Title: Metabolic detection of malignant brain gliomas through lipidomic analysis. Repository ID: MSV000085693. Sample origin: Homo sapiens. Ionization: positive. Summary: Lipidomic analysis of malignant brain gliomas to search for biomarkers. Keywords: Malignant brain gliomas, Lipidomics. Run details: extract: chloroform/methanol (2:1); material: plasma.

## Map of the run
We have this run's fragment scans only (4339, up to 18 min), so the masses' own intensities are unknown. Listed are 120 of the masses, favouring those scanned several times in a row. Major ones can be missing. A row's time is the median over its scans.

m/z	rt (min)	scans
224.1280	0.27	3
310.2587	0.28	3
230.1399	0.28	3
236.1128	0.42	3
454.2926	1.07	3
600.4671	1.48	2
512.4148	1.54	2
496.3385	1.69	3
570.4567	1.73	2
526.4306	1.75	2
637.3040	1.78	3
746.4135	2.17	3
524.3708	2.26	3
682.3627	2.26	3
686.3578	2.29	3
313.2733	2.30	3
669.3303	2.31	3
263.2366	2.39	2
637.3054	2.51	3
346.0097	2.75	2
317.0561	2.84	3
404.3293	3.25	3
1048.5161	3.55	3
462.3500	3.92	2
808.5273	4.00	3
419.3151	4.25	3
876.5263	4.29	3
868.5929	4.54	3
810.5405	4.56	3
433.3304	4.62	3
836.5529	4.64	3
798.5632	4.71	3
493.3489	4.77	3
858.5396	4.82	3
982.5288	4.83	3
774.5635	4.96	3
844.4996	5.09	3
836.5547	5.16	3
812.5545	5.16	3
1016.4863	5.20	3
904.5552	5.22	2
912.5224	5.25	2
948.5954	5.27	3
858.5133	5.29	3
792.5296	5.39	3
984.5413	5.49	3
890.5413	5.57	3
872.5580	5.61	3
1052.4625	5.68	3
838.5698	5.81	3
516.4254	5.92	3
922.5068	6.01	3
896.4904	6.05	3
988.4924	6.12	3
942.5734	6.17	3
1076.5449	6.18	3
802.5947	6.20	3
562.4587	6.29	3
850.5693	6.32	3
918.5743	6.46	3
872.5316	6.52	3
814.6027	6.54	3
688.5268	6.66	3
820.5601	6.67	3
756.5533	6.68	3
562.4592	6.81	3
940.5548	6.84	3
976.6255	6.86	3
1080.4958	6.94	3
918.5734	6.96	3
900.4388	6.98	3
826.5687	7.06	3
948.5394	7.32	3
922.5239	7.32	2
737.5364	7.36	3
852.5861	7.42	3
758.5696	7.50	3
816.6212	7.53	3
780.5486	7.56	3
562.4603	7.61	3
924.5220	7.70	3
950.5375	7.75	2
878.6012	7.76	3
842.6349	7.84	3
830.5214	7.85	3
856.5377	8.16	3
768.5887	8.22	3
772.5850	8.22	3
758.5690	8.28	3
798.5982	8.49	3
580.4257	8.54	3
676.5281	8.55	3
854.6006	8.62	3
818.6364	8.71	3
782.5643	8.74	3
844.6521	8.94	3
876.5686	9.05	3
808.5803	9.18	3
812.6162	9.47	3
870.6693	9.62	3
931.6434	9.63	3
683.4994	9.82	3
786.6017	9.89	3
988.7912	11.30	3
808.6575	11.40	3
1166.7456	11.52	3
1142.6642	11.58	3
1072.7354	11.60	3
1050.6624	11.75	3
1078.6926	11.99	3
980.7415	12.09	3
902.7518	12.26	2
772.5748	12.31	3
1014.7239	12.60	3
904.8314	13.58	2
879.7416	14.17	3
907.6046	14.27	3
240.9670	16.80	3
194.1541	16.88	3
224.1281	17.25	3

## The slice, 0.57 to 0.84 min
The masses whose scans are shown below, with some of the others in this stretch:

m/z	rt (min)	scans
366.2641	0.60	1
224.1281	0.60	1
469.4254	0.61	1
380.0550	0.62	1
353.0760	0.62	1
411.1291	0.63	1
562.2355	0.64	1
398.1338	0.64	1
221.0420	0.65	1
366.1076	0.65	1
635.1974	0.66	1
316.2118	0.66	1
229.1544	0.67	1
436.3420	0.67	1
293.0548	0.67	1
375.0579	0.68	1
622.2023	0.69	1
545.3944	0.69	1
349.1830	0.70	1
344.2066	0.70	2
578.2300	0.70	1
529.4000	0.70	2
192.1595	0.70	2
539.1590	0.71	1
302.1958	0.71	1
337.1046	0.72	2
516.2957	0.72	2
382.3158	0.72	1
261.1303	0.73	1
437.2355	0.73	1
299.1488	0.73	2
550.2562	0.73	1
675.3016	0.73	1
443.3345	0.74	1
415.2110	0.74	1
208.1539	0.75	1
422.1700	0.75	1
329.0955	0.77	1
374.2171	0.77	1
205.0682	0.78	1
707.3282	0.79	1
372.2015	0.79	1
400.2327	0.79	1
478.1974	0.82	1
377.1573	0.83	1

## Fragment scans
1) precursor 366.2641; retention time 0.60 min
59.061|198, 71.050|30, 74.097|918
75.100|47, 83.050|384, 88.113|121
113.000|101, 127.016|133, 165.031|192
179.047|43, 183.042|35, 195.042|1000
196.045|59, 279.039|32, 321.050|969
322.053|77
Fragments with one fitting formula: 88.113 C5H14N+, 83.050 C5H7O+, 74.097 C4H12N+, 59.061 C2H7N2+.

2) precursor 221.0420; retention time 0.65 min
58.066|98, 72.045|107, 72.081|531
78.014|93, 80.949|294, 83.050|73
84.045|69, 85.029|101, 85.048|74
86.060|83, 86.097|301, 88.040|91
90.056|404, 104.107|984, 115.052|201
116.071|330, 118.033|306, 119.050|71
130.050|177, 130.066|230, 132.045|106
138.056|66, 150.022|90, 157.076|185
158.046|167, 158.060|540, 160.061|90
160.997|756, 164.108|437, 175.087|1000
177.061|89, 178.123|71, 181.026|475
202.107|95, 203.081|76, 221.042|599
Fragments with one fitting formula: 130.050 C5H8NO3+, 116.071 C5H10NO2+, 90.056 C3H8NO2+, 88.040 C3H6NO2+, 86.060 C4H8NO+, 85.029 C4H5O2+, 83.050 C5H7O+.

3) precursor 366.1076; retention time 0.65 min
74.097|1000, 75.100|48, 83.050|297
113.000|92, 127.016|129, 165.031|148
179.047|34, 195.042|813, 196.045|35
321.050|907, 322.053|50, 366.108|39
Mass differences fit C2H7N to 321.050. Fragments with one fitting formula: 83.050 C5H7O+, 74.097 C4H12N+.

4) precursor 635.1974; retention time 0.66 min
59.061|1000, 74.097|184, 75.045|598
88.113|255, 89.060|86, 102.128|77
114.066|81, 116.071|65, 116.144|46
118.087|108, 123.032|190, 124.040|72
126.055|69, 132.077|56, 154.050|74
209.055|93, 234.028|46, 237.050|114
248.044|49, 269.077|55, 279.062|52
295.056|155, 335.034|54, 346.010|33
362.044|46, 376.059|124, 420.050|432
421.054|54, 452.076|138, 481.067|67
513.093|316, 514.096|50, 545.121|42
Fragments with one fitting formula: 118.087 C5H12NO2+, 116.071 C5H10NO2+, 102.128 C6H16N+, 89.060 C4H9O2+, 88.113 C5H14N+, 75.045 C3H7O2+, 74.097 C4H12N+, 59.061 C2H7N2+.

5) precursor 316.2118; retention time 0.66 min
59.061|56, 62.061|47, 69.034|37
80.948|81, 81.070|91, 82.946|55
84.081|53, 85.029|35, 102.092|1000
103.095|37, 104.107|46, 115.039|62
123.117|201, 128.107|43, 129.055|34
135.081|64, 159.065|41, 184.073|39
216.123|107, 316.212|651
Ion C16H30NO5+, likely [M+H]+ of C16H29NO5; structure open. (p = 0.86).
Annotated peaks: 62.061: C2H8NO+ | 81.070: C6H9+ | 84.081: C5H10N+ | 102.092: C5H12NO+ | 104.107: C5H14NO+ | 115.039: C5H7O3+ | 123.117: C9H15+ | 128.107: C7H14NO+ | 135.081: C9H11O+ | 159.065: C7H11O4+ | 216.123: C10H18NO4+ | 316.212: C16H30NO5+ precursor
Chance of each structure for C16H29NO5 [M+H]+: COC(=O)CCC(=O)OCCN1C(C)(C)CC(O)CC1(C)C (11%) | CC1(C)CC(OC(=O)CCCC(=O)O)CC(C)(C)N1CCO (in silico) (3%) | COC(=O)CCC(=O)OC1CC(C)(C)N(CCO)C(C)(C)C1 (in silico) (3%) | something else (83%)

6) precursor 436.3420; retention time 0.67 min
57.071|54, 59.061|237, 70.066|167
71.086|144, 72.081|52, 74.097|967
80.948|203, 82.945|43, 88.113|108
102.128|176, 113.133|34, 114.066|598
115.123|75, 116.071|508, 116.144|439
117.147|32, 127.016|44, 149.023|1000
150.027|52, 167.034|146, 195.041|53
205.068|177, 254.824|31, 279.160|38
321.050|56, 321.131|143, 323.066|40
Ion formula probably C26H46NO4+. (p = 0.66).
Annotated peaks: 57.071: C4H9+ | 71.086: C5H11+ | 149.023: C8H5O3+ | 167.034: C8H7O4+

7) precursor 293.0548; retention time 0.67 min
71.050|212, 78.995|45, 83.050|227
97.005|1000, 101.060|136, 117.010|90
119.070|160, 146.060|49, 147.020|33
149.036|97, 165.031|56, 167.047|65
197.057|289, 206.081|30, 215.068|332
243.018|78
Ion C7H19O8P2+, likely [M+H]+ of C7H18O8P2; structure open. (p = 0.89). Likely class: Organic phosphonic acids and derivatives. This scan alone may not settle the call.
Annotated peaks: 71.050: C4H7O+ | 83.050: C5H7O+ | 97.005: CH6O3P+ | 101.060: C5H9O2+ | 119.070: C5H11O3+ | 149.036: C5H10O3P+ | 165.031: C5H10O4P+ | 167.047: C5H12O4P+ | 197.057: C6H14O5P+ loss of CH5O3P | 243.018: C6H13O6P2+
Chance of each structure for C7H18O8P2 [M+H]+: CP(=O)(O)OCC(CO)(CO)COP(C)(=O)O (37%) | something else (63%)

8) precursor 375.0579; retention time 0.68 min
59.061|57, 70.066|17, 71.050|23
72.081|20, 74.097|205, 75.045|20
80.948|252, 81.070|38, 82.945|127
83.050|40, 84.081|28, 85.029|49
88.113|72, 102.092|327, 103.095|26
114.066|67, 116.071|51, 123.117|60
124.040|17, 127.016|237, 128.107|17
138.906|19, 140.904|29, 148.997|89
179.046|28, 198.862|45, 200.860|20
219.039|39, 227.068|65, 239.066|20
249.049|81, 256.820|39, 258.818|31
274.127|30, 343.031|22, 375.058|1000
Ion C9H22NaO10P2+, likely [M+Na]+ of C9H22O10P2; structure open.

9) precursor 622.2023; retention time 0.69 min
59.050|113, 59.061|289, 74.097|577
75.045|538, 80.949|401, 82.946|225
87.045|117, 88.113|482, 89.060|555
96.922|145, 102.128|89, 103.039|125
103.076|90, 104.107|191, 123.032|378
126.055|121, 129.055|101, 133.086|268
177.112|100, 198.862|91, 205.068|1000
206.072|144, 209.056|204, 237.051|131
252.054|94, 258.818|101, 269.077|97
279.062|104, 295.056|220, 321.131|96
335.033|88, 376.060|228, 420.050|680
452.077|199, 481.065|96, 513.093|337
Fragments with one fitting formula: 104.107 C5H14NO+, 103.039 C4H7O3+, 102.128 C6H16N+, 89.060 C4H9O2+, 88.113 C5H14N+, 87.045 C4H7O2+, 75.045 C3H7O2+, 74.097 C4H12N+, 59.061 C2H7N2+, 59.050 C3H7O+. Possible markers: 104.107 (choline), 89.060 (polyethylene glycol unit).

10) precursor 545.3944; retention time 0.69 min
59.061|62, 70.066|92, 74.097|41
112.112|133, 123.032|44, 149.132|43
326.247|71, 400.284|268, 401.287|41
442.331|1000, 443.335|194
Ion formula probably C32H53N2O5+. (p = 0.61).
Annotated peaks: 59.061: C2H7N2+ | 70.066: C4H8N+ | 74.097: C4H12N+ | 112.112: C7H14N+ | 149.132: C11H17+ | 326.247: C22H32NO+ | 400.284: C25H38NO3+ | 442.331: C28H44NO3+

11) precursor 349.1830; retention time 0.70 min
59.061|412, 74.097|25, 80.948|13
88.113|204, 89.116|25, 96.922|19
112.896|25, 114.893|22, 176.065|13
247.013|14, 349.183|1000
Fragments with one fitting formula: 88.113 C5H14N+, 74.097 C4H12N+, 59.061 C2H7N2+.

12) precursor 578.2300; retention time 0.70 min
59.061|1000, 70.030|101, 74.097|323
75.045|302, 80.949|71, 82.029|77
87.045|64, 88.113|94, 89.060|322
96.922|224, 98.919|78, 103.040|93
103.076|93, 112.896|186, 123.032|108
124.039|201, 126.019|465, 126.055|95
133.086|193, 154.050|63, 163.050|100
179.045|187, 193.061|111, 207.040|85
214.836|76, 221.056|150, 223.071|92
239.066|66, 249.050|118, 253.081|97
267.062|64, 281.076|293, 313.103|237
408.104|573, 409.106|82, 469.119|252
Fragments with one fitting formula: 126.019 C5H4NO3+, 103.040 C4H7O3+, 89.060 C4H9O2+, 88.113 C5H14N+, 87.045 C4H7O2+, 82.029 C4H4NO+, 75.045 C3H7O2+, 74.097 C4H12N+, 70.030 C3H4NO+, 59.061 C2H7N2+. Possible markers: 89.060 (polyethylene glycol unit).

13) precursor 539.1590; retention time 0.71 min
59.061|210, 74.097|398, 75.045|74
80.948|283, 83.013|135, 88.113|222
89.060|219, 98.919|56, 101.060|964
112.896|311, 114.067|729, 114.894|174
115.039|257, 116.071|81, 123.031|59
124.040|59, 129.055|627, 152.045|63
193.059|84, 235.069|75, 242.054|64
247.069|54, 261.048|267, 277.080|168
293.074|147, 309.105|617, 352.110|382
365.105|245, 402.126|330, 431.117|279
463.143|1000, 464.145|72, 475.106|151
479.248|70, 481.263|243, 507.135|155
Mass differences fit CH4O to 507.135. Fragments with one fitting formula: 116.071 C5H10NO2+, 115.039 C5H7O3+, 89.060 C4H9O2+, 88.113 C5H14N+, 83.013 C4H3O2+, 75.045 C3H7O2+, 74.097 C4H12N+, 59.061 C2H7N2+. Possible markers: 89.060 (polyethylene glycol unit).

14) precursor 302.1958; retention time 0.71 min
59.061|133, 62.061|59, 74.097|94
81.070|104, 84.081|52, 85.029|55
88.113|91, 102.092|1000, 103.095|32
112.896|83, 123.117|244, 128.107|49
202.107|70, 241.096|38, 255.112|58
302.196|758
Tentatively CC1(C)CC(OC(=O)CCC(=O)O)CC(C)(C)N1CCO (C15H27NO5, [M+H]+). (p = 0.61).
Annotated peaks: 62.061: C2H8NO+ | 74.097: C4H12N+ | 81.070: C6H9+ | 84.081: C5H10N+ | 85.029: C4H5O2+ | 88.113: C5H14N+ | 102.092: C5H12NO+ | 123.117: C9H15+ | 128.107: C7H14NO+ | 202.107: C9H16NO4+ | 302.196: C15H28NO5+ precursor
Chance of each structure for C15H27NO5 [M+H]+: CC1(C)CC(OC(=O)CCC(=O)O)CC(C)(C)N1CCO (61%) | CC1(C)CC(O)CC(C)(C)N1CCOC(=O)CCC(=O)O (5%) | CCON1C(C)(C)CC(OC(=O)CCC(=O)O)CC1(C)C (4%) | CC(O)N1C(C)(C)CC(OC(=O)CCC(=O)O)CC1(C)C (3%) | something else (27%)

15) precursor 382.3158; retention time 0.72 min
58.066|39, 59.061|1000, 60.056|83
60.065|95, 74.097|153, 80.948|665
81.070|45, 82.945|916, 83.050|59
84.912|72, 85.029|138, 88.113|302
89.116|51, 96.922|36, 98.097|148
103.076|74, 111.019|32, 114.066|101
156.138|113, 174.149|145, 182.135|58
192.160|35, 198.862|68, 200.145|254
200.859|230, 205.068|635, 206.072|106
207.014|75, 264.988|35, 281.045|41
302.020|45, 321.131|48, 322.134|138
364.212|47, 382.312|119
Fragments with one fitting formula: 103.076 C5H11O2+, 98.097 C6H12N+, 88.113 C5H14N+, 85.029 C4H5O2+, 74.097 C4H12N+, 59.061 C2H7N2+.

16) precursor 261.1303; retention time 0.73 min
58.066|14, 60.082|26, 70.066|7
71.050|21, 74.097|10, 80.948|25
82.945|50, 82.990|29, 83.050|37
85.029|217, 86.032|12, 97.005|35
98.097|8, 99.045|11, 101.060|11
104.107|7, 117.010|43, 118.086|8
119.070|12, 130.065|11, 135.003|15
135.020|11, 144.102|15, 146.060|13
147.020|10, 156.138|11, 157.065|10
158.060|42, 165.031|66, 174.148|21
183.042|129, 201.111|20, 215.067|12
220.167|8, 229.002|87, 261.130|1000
Fragments with one fitting formula: 119.070 C5H11O3+, 83.050 C5H7O+, 71.050 C4H7O+, 60.082 C3H10N+, 58.066 C3H8N+.

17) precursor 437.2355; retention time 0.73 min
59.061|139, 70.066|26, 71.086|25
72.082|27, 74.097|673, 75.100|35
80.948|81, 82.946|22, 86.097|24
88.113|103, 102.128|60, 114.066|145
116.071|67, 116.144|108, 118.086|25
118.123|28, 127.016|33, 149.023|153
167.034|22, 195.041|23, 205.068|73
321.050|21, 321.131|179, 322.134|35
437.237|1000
Fragments with one fitting formula: 116.144 C7H18N+, 116.071 C5H10NO2+, 102.128 C6H16N+, 88.113 C5H14N+, 74.097 C4H12N+, 59.061 C2H7N2+.

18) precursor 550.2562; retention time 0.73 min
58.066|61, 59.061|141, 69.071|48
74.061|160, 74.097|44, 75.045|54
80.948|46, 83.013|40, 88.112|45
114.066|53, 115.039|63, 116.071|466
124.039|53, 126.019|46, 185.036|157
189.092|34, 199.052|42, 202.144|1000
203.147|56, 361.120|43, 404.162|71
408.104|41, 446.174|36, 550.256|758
Fragments with one fitting formula: 116.071 C5H10NO2+, 115.039 C5H7O3+, 75.045 C3H7O2+, 74.061 C3H8NO+, 59.061 C2H7N2+, 58.066 C3H8N+.

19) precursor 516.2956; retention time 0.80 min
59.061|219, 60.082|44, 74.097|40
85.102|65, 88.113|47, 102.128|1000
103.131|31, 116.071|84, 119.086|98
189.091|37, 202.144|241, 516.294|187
Tentatively COc1ccc(CC2c3cc(OC)c(OC)cc3CC[N+]2(C)CCC(=O)OCCCCCO)cc1OC (C29H42NO7, [M]+). This scan alone may not settle the call. (p = 0.55).
Annotated peaks: 60.082: C3H10N+ | 85.102: C6H13+ | 88.113: C5H14N+ | 102.128: C6H16N+ | 116.071: C5H10NO2+ | 119.086: C9H11+ | 202.144: C10H20NO3+ | 516.294: C29H42NO7+ precursor
Chance of each structure for C29H42NO7 [M]+: COc1ccc(CC2c3cc(OC)c(OC)cc3CC[N+]2(C)CCC(=O)OCCCCCO)cc1OC (55%) | something else (45%)

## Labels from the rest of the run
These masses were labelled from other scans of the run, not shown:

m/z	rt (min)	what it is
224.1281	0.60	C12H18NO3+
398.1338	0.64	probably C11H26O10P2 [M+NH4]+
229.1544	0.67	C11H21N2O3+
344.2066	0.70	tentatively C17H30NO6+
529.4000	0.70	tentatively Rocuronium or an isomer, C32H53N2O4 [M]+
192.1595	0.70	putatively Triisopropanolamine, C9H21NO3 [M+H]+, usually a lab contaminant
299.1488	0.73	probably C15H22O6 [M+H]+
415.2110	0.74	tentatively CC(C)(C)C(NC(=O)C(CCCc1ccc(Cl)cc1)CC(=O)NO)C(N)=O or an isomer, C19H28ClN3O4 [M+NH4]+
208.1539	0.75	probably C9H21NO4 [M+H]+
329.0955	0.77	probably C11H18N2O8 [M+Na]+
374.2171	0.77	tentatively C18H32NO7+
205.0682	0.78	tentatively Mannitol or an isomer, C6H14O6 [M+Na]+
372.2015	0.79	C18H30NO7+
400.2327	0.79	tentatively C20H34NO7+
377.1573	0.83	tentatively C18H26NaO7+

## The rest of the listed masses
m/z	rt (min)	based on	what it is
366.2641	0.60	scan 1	unassigned
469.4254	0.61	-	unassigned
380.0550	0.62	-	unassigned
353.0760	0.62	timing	probably [M+H]+ of the molecule that gives 375.0579 (C9H22O10P2)
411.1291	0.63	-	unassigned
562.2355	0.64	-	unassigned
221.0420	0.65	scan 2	unassigned
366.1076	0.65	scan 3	unassigned
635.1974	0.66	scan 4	unassigned
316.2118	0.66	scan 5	probably C16H29NO5 [M+H]+
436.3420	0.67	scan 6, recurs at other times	tentatively C26H46NO4+ (perhaps background, or a peak's tail)
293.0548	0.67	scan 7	probably C7H18O8P2 [M+H]+
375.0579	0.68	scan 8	probably C9H22O10P2 [M+Na]+
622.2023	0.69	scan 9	unassigned
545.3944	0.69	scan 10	tentatively C32H53N2O5+
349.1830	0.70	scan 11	unassigned
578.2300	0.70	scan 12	unassigned
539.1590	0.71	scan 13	unassigned
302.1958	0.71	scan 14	tentatively CC1(C)CC(OC(=O)CCC(=O)O)CC(C)(C)N1CCO, C15H27NO5 [M+H]+, usually a lab contaminant
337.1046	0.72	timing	probably [M+K]+ of the molecule that gives 299.1488 (C15H22O6)
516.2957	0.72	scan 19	tentatively COc1ccc(CC2c3cc(OC)c(OC)cc3CC[N+]2(C)CCC(=O)OCCCCCO)cc1OC, C29H42NO7 [M]+
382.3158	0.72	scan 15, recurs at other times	unassigned (perhaps background, or a peak's tail)
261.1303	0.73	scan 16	unassigned
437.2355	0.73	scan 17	unassigned
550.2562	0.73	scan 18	unassigned
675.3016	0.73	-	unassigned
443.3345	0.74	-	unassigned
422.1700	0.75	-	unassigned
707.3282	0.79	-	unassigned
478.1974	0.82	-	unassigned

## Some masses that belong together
- At 0.68 min, 2 masses probably come from one molecule, C9H22O10P2: 375.0579 [M+Na]+ and 353.0760 [M+H]+.
- At 0.73 min, 2 masses probably come from one molecule, C15H22O6: 299.1488 [M+H]+ and 337.1046 [M+K]+.